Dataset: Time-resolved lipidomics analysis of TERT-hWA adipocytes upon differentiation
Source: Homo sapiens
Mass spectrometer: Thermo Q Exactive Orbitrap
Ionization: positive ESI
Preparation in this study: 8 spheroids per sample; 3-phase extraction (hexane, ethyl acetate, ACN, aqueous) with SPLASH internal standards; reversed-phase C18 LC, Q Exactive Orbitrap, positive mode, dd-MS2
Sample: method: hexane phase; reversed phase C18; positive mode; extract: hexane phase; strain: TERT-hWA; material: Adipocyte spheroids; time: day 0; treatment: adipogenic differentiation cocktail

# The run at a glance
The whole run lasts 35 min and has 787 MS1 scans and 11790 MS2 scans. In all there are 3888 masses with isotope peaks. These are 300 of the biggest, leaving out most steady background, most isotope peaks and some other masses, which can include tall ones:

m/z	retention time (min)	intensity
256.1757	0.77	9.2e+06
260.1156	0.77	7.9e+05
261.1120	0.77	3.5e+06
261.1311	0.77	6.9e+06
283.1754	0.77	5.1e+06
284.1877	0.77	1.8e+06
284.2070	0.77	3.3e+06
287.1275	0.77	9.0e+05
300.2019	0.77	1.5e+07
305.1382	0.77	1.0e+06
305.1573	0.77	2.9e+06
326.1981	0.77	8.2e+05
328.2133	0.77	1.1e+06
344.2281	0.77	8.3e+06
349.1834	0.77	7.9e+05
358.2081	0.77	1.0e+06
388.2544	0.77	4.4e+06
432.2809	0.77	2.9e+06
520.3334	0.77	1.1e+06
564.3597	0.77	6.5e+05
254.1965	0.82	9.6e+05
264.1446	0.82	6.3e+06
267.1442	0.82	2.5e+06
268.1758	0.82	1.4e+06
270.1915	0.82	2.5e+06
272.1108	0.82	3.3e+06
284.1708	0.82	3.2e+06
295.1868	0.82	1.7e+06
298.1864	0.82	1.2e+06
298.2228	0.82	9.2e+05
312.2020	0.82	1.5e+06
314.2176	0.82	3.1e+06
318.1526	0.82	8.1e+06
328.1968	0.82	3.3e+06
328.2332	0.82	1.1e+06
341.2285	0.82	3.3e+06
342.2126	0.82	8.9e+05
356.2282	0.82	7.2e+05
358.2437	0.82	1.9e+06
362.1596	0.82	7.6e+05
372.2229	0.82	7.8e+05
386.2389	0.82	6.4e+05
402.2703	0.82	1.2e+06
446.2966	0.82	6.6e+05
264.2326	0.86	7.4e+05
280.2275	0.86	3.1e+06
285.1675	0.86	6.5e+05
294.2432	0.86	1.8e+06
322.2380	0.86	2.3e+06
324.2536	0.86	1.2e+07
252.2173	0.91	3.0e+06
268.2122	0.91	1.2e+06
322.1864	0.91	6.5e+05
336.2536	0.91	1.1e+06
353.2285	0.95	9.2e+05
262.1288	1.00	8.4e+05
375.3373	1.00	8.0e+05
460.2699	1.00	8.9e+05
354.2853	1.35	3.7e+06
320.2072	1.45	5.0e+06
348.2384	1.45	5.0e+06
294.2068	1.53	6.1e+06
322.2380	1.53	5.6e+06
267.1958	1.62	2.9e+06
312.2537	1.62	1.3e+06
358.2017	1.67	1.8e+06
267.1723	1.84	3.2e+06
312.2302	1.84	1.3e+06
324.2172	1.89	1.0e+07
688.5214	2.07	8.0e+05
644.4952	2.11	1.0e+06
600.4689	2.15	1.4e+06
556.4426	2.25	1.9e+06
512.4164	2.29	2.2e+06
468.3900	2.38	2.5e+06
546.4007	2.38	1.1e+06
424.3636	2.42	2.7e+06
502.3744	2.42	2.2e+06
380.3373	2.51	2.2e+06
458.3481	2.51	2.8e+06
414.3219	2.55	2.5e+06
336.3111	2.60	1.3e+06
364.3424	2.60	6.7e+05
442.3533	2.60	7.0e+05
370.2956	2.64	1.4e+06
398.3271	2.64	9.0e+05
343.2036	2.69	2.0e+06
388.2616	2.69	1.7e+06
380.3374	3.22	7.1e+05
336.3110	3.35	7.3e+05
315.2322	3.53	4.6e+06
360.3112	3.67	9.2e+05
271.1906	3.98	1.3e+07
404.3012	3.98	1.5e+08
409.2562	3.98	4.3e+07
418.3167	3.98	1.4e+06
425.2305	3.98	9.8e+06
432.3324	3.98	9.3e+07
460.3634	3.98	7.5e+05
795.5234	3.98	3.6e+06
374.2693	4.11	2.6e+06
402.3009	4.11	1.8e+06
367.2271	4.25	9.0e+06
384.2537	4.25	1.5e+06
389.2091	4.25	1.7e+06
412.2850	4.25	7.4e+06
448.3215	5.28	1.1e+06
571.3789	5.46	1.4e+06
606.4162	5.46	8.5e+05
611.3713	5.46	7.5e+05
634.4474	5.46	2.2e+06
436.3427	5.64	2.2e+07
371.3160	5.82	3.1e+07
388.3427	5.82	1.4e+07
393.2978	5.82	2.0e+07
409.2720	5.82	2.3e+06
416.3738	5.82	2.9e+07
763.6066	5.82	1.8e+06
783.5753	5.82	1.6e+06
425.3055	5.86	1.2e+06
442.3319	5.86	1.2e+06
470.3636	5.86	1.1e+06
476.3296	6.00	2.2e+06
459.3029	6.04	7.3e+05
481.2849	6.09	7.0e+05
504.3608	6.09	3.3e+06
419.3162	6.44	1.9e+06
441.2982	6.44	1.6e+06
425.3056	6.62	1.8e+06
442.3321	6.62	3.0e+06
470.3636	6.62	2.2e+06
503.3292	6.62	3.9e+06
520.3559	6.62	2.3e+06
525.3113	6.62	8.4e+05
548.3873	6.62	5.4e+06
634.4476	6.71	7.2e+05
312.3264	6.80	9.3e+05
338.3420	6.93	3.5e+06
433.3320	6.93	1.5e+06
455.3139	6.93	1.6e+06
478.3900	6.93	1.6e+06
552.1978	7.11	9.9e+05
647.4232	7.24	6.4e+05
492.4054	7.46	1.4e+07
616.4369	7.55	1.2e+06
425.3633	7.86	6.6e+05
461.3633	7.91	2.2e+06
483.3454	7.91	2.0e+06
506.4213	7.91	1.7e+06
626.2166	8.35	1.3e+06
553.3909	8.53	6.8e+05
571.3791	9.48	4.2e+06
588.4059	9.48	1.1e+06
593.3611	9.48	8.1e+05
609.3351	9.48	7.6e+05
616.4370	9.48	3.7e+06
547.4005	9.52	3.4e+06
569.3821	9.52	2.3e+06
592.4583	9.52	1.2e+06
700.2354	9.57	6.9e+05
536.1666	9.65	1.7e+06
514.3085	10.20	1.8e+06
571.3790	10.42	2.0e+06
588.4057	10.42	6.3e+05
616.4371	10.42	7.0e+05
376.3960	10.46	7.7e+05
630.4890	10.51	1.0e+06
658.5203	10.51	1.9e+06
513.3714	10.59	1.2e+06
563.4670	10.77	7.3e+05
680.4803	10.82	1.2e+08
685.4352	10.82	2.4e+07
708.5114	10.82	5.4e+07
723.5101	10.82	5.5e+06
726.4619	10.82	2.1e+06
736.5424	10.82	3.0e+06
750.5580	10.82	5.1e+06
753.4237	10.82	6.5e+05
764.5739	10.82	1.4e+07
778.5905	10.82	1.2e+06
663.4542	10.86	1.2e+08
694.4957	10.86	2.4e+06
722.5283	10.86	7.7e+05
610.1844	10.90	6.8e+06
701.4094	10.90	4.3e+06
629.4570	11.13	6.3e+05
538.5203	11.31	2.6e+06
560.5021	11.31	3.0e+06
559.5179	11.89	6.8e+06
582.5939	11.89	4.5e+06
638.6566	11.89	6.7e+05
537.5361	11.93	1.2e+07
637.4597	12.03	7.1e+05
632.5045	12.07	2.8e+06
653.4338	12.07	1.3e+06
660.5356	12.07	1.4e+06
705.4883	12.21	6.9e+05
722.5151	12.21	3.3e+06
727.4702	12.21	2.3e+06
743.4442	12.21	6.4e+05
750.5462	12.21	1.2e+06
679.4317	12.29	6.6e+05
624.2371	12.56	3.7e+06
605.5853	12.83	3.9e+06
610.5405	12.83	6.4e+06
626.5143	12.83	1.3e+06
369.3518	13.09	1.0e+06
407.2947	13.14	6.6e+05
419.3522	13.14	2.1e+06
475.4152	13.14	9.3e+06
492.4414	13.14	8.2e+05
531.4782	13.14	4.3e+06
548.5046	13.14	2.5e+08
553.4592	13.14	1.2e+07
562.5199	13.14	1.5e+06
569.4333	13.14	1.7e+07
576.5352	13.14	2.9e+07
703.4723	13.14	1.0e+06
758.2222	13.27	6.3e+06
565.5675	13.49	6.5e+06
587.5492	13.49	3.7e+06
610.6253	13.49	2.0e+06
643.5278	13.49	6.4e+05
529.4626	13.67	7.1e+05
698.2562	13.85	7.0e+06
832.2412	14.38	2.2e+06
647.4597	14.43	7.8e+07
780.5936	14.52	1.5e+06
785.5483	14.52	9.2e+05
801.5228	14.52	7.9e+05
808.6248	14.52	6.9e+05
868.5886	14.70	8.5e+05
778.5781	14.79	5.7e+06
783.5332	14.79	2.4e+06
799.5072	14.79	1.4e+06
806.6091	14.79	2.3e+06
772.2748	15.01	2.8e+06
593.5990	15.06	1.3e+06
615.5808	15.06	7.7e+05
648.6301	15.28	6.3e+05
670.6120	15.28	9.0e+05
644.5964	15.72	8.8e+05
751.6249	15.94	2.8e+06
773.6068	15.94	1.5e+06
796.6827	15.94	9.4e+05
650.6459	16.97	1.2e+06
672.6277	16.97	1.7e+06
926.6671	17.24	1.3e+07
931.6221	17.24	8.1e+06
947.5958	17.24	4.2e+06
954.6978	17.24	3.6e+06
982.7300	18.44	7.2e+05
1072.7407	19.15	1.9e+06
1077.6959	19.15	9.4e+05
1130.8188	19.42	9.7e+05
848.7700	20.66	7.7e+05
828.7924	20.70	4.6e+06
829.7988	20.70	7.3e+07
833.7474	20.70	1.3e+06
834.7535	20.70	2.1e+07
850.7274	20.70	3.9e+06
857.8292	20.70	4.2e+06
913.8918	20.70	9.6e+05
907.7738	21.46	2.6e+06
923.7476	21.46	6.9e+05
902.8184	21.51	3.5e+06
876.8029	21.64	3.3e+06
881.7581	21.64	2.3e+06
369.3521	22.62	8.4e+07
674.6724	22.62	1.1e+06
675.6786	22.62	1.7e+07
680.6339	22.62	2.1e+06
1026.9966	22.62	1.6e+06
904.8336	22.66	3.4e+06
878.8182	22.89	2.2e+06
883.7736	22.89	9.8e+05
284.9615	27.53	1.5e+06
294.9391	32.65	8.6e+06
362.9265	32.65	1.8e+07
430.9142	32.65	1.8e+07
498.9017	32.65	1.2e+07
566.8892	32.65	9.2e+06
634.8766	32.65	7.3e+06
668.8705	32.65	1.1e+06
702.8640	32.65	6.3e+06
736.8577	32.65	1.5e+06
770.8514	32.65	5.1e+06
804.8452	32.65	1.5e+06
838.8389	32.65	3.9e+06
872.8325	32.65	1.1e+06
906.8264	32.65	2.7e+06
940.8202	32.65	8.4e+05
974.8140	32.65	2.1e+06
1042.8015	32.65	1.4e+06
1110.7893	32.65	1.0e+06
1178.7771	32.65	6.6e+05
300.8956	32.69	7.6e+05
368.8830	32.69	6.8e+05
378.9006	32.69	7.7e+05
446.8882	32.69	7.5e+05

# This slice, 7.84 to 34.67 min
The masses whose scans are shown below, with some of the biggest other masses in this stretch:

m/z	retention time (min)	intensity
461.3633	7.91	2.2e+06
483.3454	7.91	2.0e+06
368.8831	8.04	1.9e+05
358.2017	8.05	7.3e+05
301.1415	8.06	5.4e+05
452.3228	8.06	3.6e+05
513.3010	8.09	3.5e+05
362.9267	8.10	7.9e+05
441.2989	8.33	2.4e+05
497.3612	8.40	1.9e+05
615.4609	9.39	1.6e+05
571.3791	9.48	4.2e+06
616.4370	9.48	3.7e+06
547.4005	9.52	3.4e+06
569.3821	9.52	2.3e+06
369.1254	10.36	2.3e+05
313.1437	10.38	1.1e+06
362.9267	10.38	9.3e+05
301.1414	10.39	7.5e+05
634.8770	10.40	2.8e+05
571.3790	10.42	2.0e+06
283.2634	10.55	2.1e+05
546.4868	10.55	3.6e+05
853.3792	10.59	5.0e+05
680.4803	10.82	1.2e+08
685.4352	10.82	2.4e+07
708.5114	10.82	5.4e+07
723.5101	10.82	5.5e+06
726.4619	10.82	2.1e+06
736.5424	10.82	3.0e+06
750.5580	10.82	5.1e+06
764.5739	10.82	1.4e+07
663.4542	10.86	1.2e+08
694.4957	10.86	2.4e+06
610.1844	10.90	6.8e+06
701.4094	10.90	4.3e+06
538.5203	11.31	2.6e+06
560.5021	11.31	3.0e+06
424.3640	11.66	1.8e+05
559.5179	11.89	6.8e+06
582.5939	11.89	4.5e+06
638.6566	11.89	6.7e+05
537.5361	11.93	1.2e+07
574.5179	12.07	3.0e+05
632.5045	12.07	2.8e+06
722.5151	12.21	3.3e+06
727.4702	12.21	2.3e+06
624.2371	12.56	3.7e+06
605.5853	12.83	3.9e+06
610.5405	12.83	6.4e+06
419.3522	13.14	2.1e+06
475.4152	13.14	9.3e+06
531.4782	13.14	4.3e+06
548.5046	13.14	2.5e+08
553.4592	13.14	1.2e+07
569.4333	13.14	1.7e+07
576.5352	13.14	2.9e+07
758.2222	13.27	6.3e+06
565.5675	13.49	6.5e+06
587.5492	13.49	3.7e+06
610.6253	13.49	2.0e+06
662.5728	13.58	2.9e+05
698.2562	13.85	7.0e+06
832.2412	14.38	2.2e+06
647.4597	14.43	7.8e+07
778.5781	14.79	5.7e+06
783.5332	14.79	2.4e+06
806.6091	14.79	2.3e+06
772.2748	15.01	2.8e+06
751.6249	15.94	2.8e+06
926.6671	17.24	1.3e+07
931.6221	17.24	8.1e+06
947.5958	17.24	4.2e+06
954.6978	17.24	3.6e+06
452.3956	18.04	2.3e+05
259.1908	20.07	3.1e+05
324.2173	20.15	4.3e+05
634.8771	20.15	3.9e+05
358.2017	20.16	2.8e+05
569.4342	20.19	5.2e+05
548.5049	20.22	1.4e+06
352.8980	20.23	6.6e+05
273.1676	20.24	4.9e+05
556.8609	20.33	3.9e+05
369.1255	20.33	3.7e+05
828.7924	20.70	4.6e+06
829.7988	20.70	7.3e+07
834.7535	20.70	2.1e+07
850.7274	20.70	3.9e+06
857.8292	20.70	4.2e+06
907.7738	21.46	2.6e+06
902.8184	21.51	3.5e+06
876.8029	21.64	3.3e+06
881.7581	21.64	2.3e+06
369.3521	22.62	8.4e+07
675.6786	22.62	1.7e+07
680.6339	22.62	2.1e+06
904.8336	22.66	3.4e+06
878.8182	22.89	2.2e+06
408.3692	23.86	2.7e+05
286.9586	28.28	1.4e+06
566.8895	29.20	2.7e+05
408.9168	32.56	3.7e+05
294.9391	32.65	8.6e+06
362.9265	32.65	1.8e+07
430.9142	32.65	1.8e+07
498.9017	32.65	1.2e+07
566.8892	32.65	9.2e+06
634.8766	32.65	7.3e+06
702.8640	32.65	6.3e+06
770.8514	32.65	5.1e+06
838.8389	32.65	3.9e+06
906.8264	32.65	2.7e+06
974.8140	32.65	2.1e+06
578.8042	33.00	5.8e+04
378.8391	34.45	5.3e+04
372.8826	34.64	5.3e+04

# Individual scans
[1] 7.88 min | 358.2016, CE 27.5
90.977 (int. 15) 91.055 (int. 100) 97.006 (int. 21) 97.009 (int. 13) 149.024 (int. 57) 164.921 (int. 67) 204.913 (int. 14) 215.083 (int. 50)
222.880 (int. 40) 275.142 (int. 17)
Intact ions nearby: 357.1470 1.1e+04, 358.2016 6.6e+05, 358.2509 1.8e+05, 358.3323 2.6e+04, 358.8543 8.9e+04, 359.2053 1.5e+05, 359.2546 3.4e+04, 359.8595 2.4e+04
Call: Best ion formula, uncertain: C21H28NO4+. This spectrum alone may not be enough to confirm it.

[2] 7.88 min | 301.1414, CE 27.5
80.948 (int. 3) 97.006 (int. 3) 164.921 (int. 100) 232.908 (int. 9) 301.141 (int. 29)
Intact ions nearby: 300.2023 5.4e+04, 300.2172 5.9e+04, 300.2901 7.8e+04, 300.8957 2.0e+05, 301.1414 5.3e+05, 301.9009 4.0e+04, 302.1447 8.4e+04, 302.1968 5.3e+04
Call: Ion formula C16H22NaO4+; adduct and structure open. Another ion of the same compound would help confirm this. Much of the strong signal is not assigned to this ion.

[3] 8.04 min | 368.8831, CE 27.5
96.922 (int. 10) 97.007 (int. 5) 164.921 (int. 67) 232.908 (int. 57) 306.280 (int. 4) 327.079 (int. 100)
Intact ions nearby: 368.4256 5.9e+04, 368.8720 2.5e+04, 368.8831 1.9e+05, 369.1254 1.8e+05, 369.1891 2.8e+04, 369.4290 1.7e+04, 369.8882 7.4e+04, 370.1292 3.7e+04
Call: Reads as inorganic or metal-containing ion. The spectrum may be mixed.

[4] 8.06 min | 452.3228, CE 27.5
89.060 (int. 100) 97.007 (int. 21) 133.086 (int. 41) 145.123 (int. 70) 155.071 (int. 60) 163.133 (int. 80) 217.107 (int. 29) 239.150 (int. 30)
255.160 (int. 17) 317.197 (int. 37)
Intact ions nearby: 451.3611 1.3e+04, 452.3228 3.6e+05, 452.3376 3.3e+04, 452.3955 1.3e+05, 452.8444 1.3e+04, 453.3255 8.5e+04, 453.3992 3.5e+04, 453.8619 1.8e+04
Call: Likely Bis[2-(2-butoxyethoxy)ethyl] hexandioate, CCCCOCCOCCOC(=O)CCCCC(=O)OCCOCCOCCCC (C22H42O8, [M+NH4]+).
Peaks: 239.150: C10H23O6+ | 217.107: C10H17O5+ | 163.133: C8H19O3+ (piece *OCCOCCOCCCC) | 155.071: C8H11O3+ | 145.123: C8H17O2+ (piece *CCOCCOCCCC) | 133.086: C6H13O3+ | 89.060: C4H9O2+
Candidates for C22H42O8 [M+NH4]+, with the chance of each: Bis[2-(2-butoxyethoxy)ethyl] hexandioate, CCCCOCCOCCOC(=O)CCCCC(=O)OCCOCCOCCCC, p=71% | something else, p=29%

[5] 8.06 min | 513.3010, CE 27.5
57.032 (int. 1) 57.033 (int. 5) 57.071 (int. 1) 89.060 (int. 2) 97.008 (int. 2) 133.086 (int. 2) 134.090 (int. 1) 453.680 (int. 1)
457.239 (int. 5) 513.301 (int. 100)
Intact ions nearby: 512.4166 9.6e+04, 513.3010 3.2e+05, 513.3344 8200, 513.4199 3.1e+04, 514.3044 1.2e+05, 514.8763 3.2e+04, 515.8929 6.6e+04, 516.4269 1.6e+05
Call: Precursor loses C4H8 to 457.239. Low-mass fragments fit 133.086 C6H13O3+, 89.060 C4H9O2+, 57.033 C3H5O+. Commonly read as 133.086 (polyethylene glycol unit), 89.060 (polyethylene glycol unit), though other structures fit.

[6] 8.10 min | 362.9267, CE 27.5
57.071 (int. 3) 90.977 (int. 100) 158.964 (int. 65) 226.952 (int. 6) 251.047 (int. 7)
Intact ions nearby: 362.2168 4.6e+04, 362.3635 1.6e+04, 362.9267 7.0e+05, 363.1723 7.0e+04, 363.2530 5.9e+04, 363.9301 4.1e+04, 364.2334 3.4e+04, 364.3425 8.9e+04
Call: Reads as salt cluster ion.

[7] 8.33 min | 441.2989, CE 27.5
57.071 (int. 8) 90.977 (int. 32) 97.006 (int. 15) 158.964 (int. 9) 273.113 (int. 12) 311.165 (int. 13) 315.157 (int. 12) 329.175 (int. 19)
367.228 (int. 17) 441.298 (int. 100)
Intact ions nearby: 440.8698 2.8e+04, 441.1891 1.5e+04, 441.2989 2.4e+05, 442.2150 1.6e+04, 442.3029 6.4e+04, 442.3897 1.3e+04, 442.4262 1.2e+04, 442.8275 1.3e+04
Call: Ion formula C26H42NaO4+; adduct and structure open. This scan alone may not settle the call.

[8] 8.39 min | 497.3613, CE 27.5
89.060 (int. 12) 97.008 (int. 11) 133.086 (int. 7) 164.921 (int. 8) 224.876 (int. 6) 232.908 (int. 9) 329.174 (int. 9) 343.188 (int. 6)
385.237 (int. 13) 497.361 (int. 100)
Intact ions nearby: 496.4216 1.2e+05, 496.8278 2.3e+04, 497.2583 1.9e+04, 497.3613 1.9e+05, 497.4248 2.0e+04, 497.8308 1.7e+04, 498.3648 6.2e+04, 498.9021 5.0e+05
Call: Ion formula C30H50NaO4+; adduct and structure open. Another ion of the same compound would help confirm this.

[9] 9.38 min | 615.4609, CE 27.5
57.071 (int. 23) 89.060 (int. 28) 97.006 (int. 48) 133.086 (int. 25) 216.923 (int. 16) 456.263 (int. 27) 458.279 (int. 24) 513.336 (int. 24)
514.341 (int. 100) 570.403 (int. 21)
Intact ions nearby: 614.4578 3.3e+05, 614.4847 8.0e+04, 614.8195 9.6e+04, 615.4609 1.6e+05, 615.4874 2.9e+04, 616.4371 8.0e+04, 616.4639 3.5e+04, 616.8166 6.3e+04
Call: Best ion formula, uncertain: C36H64NaO6+. This spectrum alone may not be enough to confirm it. Much of the strong signal is not assigned to this ion.

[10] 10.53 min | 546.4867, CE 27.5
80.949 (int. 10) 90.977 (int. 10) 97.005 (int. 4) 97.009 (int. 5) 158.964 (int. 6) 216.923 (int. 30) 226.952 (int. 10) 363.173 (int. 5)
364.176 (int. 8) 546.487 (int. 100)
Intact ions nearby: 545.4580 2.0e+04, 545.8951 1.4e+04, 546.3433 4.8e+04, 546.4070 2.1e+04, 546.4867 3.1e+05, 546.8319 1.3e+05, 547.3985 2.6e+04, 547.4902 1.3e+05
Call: Ion formula C33H65NNaO3+; adduct and structure open. Another ion of the same compound would help confirm this.

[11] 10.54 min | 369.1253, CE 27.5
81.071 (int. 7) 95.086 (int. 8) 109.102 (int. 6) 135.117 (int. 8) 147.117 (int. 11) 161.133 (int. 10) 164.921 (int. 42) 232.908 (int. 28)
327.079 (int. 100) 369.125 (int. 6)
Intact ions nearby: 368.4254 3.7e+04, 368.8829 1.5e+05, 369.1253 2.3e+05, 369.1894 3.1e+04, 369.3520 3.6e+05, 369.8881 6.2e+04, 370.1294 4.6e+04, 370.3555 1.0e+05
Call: Best ion formula, uncertain: C21H22O4P+. The spectrum may be mixed.
Peaks: 369.125: C21H22O4P+ precursor | 327.079: C18H16O4P+ loss of C3H6 | 161.133: C12H17+ | 147.117: C11H15+ | 135.117: C10H15+ | 109.102: C8H13+ | 95.086: C7H11+ | 81.071: C6H9+

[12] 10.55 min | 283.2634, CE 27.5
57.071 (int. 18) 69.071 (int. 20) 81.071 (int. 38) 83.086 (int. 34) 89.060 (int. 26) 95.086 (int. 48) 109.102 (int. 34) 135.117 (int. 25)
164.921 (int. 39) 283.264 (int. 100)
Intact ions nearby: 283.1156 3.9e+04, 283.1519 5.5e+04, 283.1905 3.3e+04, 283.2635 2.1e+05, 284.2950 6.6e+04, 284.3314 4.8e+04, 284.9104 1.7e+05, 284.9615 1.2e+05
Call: C18H35O2+; most likely C18H34O2 as [M+H]+. No structure assigned. The spectrum may be mixed.
Peaks: 283.264: C18H35O2+ precursor | 135.117: C10H15+ | 109.102: C8H13+ | 95.086: C7H11+ | 83.086: C6H11+ | 81.071: C6H9+ | 69.071: C5H9+ | 57.071: C4H9+

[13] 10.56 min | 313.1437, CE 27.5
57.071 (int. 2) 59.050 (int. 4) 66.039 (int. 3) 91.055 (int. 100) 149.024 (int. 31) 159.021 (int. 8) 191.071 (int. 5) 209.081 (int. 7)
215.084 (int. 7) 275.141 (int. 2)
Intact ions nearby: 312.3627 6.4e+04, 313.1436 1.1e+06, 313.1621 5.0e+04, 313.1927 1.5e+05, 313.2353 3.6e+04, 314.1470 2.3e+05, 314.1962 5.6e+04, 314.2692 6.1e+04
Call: [M+H]+ of C19H20O4; probably Benzyl butyl phthalate, CCCCOC(=O)c1ccccc1C(=O)OCc1ccccc1 or a near isomer. Likely class: Benzene and substituted derivatives.
Peaks: 209.081: C11H13O4+ | 191.071: C11H11O3+ | 149.024: C8H5O3+ | 91.055: C7H7+

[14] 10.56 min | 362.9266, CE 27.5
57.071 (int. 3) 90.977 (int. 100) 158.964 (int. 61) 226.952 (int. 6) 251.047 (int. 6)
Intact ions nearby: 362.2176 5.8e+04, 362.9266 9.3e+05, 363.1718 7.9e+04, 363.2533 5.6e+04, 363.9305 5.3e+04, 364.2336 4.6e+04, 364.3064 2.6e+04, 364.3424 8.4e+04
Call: Reads as salt cluster ion.

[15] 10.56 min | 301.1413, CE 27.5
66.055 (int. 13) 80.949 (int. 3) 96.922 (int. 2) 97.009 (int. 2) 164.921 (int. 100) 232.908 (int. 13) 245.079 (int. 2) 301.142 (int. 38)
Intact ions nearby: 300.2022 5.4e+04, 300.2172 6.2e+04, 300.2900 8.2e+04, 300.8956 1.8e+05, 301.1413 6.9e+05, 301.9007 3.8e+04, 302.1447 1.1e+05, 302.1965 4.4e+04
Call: Ion formula C16H22NaO4+; adduct and structure open. Another ion of the same compound would help confirm this. Much of the strong signal is not assigned to this ion.

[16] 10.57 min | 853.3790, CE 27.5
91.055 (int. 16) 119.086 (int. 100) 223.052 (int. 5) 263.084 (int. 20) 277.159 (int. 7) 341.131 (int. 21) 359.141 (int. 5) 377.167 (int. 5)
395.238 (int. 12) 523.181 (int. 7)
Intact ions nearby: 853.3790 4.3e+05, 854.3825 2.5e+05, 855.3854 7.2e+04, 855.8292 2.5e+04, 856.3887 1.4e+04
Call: Tentatively CC(C)(c1ccccc1)c1ccc(OP2OCC3(CO2)COP(Oc2ccc(C(C)(C)c4ccccc4)cc2C(C)(C)c2ccccc2)OC3)c(C(C)(C)c2ccccc2)c1 or a related isomer (C53H58O6P2, [M+H]+).
Peaks: 523.181: C29H33O5P2+ | 395.238: C29H31O+ | 341.131: C20H22O3P+ | 277.159: C20H21O+ | 263.084: C14H16O3P+ | 223.052: C11H12O3P+ | 119.086: C9H11+ | 91.055: C7H7+
Candidates for C53H58O6P2 [M+H]+, with the chance of each: CC(C)(c1ccccc1)c1ccc(OP2OCC3(CO2)COP(Oc2ccc(C(C)(C)c4ccccc4)cc2C(C)(C)c2ccccc2)OC3)c(C(C)(C)c2ccccc2)c1, p=26% | CC(C)(c1ccccc1)c1ccc(OP2OCC3(CO2)COP(Oc2ccc(C(C)(C)c4ccccc4)cc2C(C)(C)c2ccccc2)OC3)c(CCCc2ccccc2)c1, p=6% | something else, p=68%

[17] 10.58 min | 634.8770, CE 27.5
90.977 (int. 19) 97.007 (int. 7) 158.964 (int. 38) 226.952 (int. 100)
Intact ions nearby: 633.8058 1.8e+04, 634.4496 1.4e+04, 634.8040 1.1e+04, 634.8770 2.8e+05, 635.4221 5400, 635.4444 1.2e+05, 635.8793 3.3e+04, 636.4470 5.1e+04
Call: Reads as salt cluster ion.

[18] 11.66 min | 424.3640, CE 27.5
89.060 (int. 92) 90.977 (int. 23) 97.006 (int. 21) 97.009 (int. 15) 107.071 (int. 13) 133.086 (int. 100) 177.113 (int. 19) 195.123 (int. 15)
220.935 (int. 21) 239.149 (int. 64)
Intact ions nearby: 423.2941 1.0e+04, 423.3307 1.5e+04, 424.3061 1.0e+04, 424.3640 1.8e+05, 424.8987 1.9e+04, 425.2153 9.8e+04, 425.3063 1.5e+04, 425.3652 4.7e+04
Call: Tentatively Laureth-5, CCCCCCCCCCCCOCCOCCOCCOCCOCCO or a related isomer (C22H46O6, [M+NH4]+).
Peaks: 239.149: C10H23O6+ | 195.123: C8H19O5+ | 107.071: C4H11O3+

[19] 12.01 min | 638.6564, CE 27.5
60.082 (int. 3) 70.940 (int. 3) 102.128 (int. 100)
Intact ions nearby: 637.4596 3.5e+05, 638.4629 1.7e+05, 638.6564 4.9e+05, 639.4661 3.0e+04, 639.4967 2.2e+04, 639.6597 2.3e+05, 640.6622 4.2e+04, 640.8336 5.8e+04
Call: Low-mass fragments fit 102.128 C6H16N+. Candidate ion formulas, none certain: C40H84N3O2+, score 0.26.

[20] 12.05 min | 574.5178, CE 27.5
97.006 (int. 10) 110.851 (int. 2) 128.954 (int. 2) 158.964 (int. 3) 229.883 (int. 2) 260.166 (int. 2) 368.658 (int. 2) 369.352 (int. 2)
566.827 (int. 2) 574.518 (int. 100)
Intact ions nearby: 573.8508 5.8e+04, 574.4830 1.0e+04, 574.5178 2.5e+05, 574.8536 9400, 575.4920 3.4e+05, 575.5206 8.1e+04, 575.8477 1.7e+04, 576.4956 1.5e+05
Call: Reads as inorganic or metal-containing ion.

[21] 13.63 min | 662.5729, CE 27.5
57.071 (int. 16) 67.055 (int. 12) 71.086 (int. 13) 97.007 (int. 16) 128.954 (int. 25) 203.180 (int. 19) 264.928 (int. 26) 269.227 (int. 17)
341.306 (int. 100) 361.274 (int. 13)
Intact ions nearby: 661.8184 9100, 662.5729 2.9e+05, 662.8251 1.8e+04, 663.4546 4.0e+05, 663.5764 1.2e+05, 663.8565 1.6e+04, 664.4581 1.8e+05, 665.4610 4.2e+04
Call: Best ion formula, uncertain: C41H76NO5+.
Peaks: 361.274: C23H37O3+ | 341.306: C21H41O3+ | 269.227: C20H29+ | 203.180: C15H23+ | 71.086: C5H11+ | 67.055: C5H7+ | 57.071: C4H9+

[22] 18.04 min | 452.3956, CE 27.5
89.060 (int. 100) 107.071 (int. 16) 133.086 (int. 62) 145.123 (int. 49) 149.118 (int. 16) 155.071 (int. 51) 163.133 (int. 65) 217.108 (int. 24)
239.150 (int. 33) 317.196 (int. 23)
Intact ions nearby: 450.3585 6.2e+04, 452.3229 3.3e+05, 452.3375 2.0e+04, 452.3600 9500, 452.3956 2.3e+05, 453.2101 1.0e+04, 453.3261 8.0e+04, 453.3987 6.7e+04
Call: C24H54NO6+; most likely C24H50O6 as [M+NH4]+. No structure assigned. The spectrum may be mixed.
Peaks: 239.150: C10H23O6+ | 163.133: C8H19O3+ | 155.071: C8H11O3+ | 149.118: C7H17O3+ | 145.123: C8H17O2+ | 107.071: C4H11O3+
Candidates for C24H50O6 [M+NH4]+, with the chance of each: CCCCCCCCCCCCCCOCCOCCOCCOCCOCCO, p=15% | CCCCCCCCCCOCCOCCOCCOCCOCCOCCCC, p=9% | something else, p=76%

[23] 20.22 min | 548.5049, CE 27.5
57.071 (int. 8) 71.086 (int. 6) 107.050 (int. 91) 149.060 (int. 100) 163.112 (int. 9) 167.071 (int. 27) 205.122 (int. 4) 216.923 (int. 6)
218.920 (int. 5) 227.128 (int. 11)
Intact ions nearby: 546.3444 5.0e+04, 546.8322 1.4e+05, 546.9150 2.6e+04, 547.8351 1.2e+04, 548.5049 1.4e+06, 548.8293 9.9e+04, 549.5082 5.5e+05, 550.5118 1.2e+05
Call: [M+NH4]+ of C35H62O3; probably Irganox 1076, CCCCCCCCCCCCCCCCCCOC(=O)CCc1cc(C(C)(C)C)c(O)c(C(C)(C)C)c1 or a near isomer. Likely class: Fatty Acyls.
Peaks: 167.071: C9H11O3+ | 163.112: C11H15O+ | 149.060: C9H9O2+ | 107.050: C7H7O+ | 71.086: C5H11+ | 57.071: C4H9+

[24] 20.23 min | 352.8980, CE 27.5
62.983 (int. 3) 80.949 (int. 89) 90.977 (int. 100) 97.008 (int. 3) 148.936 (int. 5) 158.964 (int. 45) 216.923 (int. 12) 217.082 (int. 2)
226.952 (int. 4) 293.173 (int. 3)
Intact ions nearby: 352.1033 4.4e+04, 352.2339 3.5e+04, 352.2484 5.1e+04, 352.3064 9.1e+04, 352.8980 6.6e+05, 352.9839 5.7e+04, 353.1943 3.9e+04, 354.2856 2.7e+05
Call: Reads as inorganic or metal-containing ion.

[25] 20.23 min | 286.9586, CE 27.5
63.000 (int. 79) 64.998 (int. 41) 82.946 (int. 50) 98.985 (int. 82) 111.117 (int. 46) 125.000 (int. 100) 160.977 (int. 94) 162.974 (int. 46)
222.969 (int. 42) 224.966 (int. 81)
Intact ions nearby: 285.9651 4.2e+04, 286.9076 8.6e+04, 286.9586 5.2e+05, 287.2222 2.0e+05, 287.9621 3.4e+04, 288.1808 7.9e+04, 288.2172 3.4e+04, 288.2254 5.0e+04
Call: Ion formula C6H13Cl3O4P+; adduct and structure open. The selected precursor is its M+2 isotope peak.

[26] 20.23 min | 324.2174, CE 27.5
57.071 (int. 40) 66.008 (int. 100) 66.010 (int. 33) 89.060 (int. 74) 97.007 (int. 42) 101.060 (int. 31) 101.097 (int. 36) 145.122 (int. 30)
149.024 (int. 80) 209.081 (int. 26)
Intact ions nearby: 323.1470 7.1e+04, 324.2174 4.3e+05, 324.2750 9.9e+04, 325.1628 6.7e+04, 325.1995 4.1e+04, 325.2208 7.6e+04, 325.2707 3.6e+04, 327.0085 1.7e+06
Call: Best ion formula, uncertain: C18H30NO4+.
Peaks: 209.081: C11H13O4+ | 149.024: C8H5O3+ | 145.122: C8H17O2+ | 101.097: C6H13O+ | 101.060: C5H9O2+ | 66.010: C4H2O+• | 57.071: C4H9+

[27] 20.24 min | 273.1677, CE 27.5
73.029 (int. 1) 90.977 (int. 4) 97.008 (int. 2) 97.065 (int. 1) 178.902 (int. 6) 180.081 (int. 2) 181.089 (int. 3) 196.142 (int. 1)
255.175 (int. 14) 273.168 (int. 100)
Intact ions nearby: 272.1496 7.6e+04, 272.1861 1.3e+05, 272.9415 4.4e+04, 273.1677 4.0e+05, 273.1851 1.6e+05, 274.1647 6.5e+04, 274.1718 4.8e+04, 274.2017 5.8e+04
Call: Ion formula C12H26NaO5+; adduct and structure open. Another ion of the same compound would help confirm this.

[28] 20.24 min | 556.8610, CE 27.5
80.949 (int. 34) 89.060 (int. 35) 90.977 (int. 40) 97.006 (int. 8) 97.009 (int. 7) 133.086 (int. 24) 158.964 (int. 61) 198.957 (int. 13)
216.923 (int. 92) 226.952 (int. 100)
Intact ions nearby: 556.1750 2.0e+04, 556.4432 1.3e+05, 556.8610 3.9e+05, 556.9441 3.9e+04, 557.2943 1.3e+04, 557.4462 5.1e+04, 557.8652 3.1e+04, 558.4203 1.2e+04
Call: Reads as inorganic or metal-containing ion.

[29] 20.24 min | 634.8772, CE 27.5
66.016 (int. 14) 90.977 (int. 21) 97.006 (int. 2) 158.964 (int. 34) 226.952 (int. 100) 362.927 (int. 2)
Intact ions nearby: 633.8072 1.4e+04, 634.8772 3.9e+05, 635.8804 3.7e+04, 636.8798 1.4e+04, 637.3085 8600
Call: Reads as salt cluster ion.

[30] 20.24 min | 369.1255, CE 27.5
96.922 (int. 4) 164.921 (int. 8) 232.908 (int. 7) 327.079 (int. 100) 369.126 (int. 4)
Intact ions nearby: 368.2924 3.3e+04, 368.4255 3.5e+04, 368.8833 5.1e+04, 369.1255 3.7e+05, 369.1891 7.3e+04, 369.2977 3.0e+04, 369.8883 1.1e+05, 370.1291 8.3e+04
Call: [M+H]+ of C21H21O4P; best candidate, uncertain: 2-Isopropylphenyl diphenyl phosphate, CC(C)c1ccccc1OP(=O)(Oc1ccccc1)Oc1ccccc1. Likely class: Organic phosphoric acids and derivatives.
Peaks: 369.126: C21H22O4P+ precursor | 327.079: C18H16O4P+ loss of C3H6
Candidates for C21H21O4P [M+H]+, with the chance of each: 2-Isopropylphenyl diphenyl phosphate, CC(C)c1ccccc1OP(=O)(Oc1ccccc1)Oc1ccccc1, p=56% | diphenyl (4-propan-2-ylphenyl) phosphate, CC(C)c1ccc(OP(=O)(Oc2ccccc2)Oc2ccccc2)cc1, p=16% | something else, p=28%

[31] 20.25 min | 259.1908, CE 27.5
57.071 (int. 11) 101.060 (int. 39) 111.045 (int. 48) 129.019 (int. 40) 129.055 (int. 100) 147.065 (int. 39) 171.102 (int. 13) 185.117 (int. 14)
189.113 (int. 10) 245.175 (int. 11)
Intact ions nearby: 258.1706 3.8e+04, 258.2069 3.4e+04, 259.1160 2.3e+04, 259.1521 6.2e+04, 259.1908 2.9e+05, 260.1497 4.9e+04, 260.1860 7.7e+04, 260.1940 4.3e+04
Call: C14H27O4+; most likely C14H26O4 as [M+H]+. No structure assigned. Likely class: Fatty Acyls.
Peaks: 245.175: C13H25O4+ loss of CH2 | 189.113: C9H17O4+ loss of C5H10 | 185.117: C10H17O3+ loss of C4H10O | 171.102: C9H15O3+ loss of C5H12O | 147.065: C6H11O4+ | 129.055: C6H9O3+ | 111.045: C6H7O2+ | 101.060: C5H9O2+ | 57.071: C4H9+

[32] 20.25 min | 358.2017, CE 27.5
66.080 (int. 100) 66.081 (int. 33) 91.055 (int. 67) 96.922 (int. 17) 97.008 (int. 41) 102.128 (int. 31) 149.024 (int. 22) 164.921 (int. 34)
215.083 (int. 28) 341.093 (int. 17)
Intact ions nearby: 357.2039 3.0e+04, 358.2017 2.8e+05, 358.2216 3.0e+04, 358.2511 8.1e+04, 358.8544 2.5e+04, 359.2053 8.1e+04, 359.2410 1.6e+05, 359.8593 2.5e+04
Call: Best ion formula, uncertain: C21H28NO4+. This scan alone may not settle the call. Much of the strong signal is not assigned to this ion.

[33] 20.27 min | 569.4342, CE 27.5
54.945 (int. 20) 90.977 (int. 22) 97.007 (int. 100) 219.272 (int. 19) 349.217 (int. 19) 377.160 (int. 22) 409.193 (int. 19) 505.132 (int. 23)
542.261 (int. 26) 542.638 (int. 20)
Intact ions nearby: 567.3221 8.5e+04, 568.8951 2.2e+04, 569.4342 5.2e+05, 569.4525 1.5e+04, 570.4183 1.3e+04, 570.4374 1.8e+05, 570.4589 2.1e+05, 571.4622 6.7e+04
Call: Ion formula C35H62KO3+; adduct and structure open. Another ion of the same compound would help confirm this. Much of the strong signal is not assigned to this ion.

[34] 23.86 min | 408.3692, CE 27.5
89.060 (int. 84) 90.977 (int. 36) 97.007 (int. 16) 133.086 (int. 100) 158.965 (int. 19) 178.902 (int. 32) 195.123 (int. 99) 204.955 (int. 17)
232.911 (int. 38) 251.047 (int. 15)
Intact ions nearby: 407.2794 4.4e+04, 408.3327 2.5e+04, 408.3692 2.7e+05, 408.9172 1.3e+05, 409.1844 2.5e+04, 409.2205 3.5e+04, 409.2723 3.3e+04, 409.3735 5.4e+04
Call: Best ion formula, uncertain: C22H50NO5+.
Peaks: 195.123: C8H19O5+
Candidates for C22H46O5 [M+NH4]+, with the chance of each: 2-[2-[2-(2-tetradecoxyethoxy)ethoxy]ethoxy]ethanol, CCCCCCCCCCCCCCOCCOCCOCCOCCO, p=43% | something else, p=57%

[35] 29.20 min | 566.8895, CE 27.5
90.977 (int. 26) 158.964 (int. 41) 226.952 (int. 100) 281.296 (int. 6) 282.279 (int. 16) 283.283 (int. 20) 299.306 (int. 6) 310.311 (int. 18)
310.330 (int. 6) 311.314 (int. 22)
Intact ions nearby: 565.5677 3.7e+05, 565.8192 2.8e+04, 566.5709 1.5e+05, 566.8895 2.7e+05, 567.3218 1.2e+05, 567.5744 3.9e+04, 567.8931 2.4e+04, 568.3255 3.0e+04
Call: Reads as salt cluster ion. The spectrum may be mixed.

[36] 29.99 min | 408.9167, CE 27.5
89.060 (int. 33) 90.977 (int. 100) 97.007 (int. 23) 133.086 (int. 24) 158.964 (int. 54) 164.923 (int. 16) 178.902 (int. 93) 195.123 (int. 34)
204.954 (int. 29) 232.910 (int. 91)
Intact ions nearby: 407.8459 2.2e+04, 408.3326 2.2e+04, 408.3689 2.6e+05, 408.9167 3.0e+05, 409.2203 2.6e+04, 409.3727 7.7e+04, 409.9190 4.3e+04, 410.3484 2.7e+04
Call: Reads as inorganic or metal-containing ion.

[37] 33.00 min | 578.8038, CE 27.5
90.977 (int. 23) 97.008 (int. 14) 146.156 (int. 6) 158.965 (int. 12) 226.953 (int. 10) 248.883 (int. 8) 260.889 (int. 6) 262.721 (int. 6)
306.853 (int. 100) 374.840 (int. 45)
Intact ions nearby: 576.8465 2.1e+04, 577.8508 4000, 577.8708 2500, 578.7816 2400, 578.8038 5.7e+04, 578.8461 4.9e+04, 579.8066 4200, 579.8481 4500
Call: Reads as inorganic or metal-containing ion.

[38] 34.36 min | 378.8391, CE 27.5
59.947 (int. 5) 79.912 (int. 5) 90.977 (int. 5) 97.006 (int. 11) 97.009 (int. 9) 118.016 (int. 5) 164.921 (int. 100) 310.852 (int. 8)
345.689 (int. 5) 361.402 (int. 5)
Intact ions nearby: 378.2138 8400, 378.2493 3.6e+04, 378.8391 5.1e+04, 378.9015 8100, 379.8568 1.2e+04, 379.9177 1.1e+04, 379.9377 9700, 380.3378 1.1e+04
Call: Reads as inorganic or metal-containing ion. This scan alone may not settle the call.

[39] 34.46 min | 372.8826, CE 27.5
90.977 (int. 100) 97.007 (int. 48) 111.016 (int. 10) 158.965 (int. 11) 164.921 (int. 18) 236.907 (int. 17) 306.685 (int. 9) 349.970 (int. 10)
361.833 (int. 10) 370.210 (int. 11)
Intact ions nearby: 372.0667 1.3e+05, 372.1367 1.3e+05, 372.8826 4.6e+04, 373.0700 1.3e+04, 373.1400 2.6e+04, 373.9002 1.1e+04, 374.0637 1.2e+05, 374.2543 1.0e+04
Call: Reads as inorganic or metal-containing ion. The spectrum may be mixed.

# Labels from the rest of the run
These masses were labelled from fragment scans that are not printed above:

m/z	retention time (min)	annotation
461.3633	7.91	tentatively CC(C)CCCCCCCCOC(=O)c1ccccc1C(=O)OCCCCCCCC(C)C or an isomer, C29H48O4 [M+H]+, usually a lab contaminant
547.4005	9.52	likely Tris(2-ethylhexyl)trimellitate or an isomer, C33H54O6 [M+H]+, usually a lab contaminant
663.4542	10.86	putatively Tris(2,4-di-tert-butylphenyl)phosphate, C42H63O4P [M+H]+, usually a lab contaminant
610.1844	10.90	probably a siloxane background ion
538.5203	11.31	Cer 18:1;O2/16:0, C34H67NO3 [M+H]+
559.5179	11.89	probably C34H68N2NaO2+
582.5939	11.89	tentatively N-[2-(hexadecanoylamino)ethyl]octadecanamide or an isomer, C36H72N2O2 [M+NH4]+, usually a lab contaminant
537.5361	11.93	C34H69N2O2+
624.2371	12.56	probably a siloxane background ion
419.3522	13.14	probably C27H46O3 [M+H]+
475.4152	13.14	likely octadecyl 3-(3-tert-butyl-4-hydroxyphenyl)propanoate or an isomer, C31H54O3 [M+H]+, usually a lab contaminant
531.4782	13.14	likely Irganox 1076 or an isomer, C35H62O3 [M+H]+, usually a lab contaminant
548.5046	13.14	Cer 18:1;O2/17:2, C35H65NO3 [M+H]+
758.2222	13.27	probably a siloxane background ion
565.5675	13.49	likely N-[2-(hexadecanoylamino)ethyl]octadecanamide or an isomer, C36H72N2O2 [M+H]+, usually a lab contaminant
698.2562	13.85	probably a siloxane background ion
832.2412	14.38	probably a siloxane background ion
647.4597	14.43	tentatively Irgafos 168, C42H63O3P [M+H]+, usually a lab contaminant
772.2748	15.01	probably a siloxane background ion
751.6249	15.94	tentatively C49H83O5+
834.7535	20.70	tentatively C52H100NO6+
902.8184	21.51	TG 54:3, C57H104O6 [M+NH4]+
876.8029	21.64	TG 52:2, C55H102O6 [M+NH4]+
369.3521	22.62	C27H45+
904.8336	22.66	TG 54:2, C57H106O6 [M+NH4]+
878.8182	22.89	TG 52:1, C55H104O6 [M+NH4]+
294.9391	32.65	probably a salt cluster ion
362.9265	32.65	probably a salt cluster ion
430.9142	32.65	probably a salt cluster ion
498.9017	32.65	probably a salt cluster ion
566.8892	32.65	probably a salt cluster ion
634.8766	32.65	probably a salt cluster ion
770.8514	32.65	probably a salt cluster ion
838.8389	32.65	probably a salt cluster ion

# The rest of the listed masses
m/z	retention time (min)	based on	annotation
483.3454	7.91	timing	probably [M+Na]+ of the molecule that gives 461.3633 (C29H48O4), usually a lab contaminant
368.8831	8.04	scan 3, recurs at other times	probably an inorganic or metal-containing ion (perhaps background, or a peak's tail)
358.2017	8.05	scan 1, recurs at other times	tentatively C21H28NO4+ (perhaps background, or a peak's tail)
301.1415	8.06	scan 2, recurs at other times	probably C16H22NaO4+ (the spectrum may be mixed) (perhaps background, or a peak's tail)
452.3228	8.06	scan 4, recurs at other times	likely Bis[2-(2-butoxyethoxy)ethyl] hexandioate, C22H42O8 [M+NH4]+, usually a lab contaminant (perhaps background, or a peak's tail)
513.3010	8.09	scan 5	unlabelled
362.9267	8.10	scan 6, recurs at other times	probably a salt cluster ion (perhaps background, or a peak's tail)
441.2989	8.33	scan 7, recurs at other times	probably C26H42NaO4+ (perhaps background, or a peak's tail)
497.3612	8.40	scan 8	probably C30H50NaO4+
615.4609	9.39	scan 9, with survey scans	probably an isotope peak of 614.4576, and not the ion that its scan alone suggests
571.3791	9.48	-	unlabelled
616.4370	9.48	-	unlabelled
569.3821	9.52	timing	probably [M+Na]+ of the molecule that gives 547.4005 (likely Tris(2-ethylhexyl)trimellitate or an isomer), usually a lab contaminant
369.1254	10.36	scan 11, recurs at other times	tentatively C21H22O4P+ (the spectrum may be mixed) (perhaps background, or a peak's tail)
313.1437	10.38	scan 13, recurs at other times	likely Benzyl butyl phthalate or an isomer, C19H20O4 [M+H]+, usually a lab contaminant (perhaps background, or a peak's tail)
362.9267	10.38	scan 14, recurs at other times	probably a salt cluster ion (perhaps background, or a peak's tail)
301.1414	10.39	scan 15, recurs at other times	probably C16H22NaO4+ (the spectrum may be mixed) (perhaps background, or a peak's tail)
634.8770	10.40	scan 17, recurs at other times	probably a salt cluster ion (perhaps background, or a peak's tail)
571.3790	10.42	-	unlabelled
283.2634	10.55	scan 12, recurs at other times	probably C18H34O2 [M+H]+ (the spectrum may be mixed) (perhaps background, or a peak's tail)
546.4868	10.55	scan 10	probably C33H65NNaO3+
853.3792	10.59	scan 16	tentatively CC(C)(c1ccccc1)c1ccc(OP2OCC3(CO2)COP(Oc2ccc(C(C)(C)c4ccccc4)cc2C(C)(C)c2ccccc2)OC3)c(C(C)(C)c2ccccc2)c1 or an isomer, C53H58O6P2 [M+H]+
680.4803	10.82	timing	probably [M+NH4]+ of the molecule that gives 663.4542 (putatively Tris(2,4-di-tert-butylphenyl)phosphate), usually a lab contaminant
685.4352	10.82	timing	probably [M+Na]+ of the molecule that gives 663.4542 (putatively Tris(2,4-di-tert-butylphenyl)phosphate), usually a lab contaminant
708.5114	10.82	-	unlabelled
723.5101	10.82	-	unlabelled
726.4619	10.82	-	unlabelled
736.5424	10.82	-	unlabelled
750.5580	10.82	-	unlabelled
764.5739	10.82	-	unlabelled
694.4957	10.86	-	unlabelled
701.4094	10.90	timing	probably [M+K]+ of the molecule that gives 663.4542 (putatively Tris(2,4-di-tert-butylphenyl)phosphate), usually a lab contaminant
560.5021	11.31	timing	probably [M+Na]+ of the molecule that gives 538.5203 (Cer 18:1;O2/16:0)
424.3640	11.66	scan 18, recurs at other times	tentatively Laureth-5 or an isomer, C22H46O6 [M+NH4]+, usually a lab contaminant (perhaps background, or a peak's tail)
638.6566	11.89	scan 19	unlabelled
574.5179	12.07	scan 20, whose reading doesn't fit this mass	unlabelled
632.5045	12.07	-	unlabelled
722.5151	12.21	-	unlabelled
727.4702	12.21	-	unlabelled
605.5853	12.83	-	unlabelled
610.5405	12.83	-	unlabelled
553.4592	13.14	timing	probably [M+Na]+ of the molecule that gives 531.4782 (likely Irganox 1076 or an isomer), usually a lab contaminant
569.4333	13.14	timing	probably [M+K]+ of the molecule that gives 531.4782 (likely Irganox 1076 or an isomer), usually a lab contaminant
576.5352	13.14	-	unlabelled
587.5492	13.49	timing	probably [M+Na]+ of the molecule that gives 565.5675 (likely N-[2-(hexadecanoylamino)ethyl]octadecanamide or an isomer), usually a lab contaminant
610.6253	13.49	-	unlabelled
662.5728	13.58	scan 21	tentatively C41H76NO5+
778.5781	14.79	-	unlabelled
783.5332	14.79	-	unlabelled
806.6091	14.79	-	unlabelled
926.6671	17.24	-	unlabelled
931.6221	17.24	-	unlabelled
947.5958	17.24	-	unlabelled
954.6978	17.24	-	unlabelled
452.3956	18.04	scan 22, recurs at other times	probably C24H50O6 [M+NH4]+ (the spectrum may be mixed) (perhaps background, or a peak's tail)
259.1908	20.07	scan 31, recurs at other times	probably C14H26O4 [M+H]+ (perhaps background, or a peak's tail)
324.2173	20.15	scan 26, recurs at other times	tentatively C18H30NO4+ (perhaps background, or a peak's tail)
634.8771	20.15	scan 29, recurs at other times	probably a salt cluster ion (perhaps background, or a peak's tail)
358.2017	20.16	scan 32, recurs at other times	tentatively C21H28NO4+ (the spectrum may be mixed) (perhaps background, or a peak's tail)
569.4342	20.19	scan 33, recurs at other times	probably C35H62KO3+ (the spectrum may be mixed) (perhaps background, or a peak's tail)
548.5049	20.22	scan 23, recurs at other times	likely Irganox 1076 or an isomer, C35H62O3 [M+NH4]+, usually a lab contaminant (perhaps background, or a peak's tail)
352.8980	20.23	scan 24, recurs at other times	probably an inorganic or metal-containing ion (perhaps background, or a peak's tail)
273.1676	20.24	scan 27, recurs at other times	probably C12H26NaO5+ (perhaps background, or a peak's tail)
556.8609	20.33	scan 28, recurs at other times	probably an inorganic or metal-containing ion (perhaps background, or a peak's tail)
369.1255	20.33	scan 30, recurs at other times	tentatively 2-Isopropylphenyl diphenyl phosphate, C21H21O4P [M+H]+, usually a lab contaminant (perhaps background, or a peak's tail)
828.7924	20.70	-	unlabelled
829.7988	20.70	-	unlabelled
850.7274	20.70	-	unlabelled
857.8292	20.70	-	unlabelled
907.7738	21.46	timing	probably [M+Na]+ of the molecule that gives 902.8184 (TG 54:3)
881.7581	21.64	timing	probably [M+Na]+ of the molecule that gives 876.8029 (TG 52:2)
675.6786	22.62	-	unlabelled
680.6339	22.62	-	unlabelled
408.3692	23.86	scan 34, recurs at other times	tentatively C22H50NO5+ (perhaps background, or a peak's tail)
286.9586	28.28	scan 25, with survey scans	probably an isotope peak of 284.9615
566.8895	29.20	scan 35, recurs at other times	probably a salt cluster ion (perhaps background, or a peak's tail)
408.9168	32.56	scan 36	probably an inorganic or metal-containing ion
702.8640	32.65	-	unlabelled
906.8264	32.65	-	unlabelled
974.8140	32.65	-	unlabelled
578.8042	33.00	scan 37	probably an inorganic or metal-containing ion
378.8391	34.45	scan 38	probably an inorganic or metal-containing ion
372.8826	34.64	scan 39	probably an inorganic or metal-containing ion

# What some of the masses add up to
- At 7.91 min, 2 masses probably come from one molecule, tentatively CC(C)CCCCCCCCOC(=O)c1ccccc1C(=O)OCCCCCCCC(C)C or an isomer (C29H48O4), usually a lab contaminant: 461.3633 [M+H]+ and 483.3454 [M+Na]+.
- At 9.52 min, 2 masses probably come from one molecule, likely Tris(2-ethylhexyl)trimellitate or an isomer (C33H54O6), usually a lab contaminant: 547.4005 [M+H]+ and 569.3821 [M+Na]+.
- At 10.86 min, 4 masses probably come from one molecule, putatively Tris(2,4-di-tert-butylphenyl)phosphate (C42H63O4P), usually a lab contaminant: 663.4542 [M+H]+, 685.4352 [M+Na]+, 680.4803 [M+NH4]+ and 701.4094 [M+K]+.
- At 11.31 min, 2 masses probably come from one molecule, Cer 18:1;O2/16:0 (C34H67NO3): 538.5203 [M+H]+ and 560.5021 [M+Na]+.
- At 13.14 min, 3 masses probably come from one molecule, likely Irganox 1076 or an isomer (C35H62O3), usually a lab contaminant: 531.4782 [M+H]+, 553.4592 [M+Na]+ and 569.4333 [M+K]+.
- At 13.49 min, 2 masses probably come from one molecule, likely N-[2-(hexadecanoylamino)ethyl]octadecanamide or an isomer (C36H72N2O2), usually a lab contaminant: 565.5675 [M+H]+ and 587.5492 [M+Na]+.
- At 21.51 min, 2 masses probably come from one molecule, TG 54:3 (C57H104O6): 902.8184 [M+NH4]+ and 907.7738 [M+Na]+.
- At 21.64 min, 2 masses probably come from one molecule, TG 52:2 (C55H102O6): 876.8029 [M+NH4]+ and 881.7581 [M+Na]+.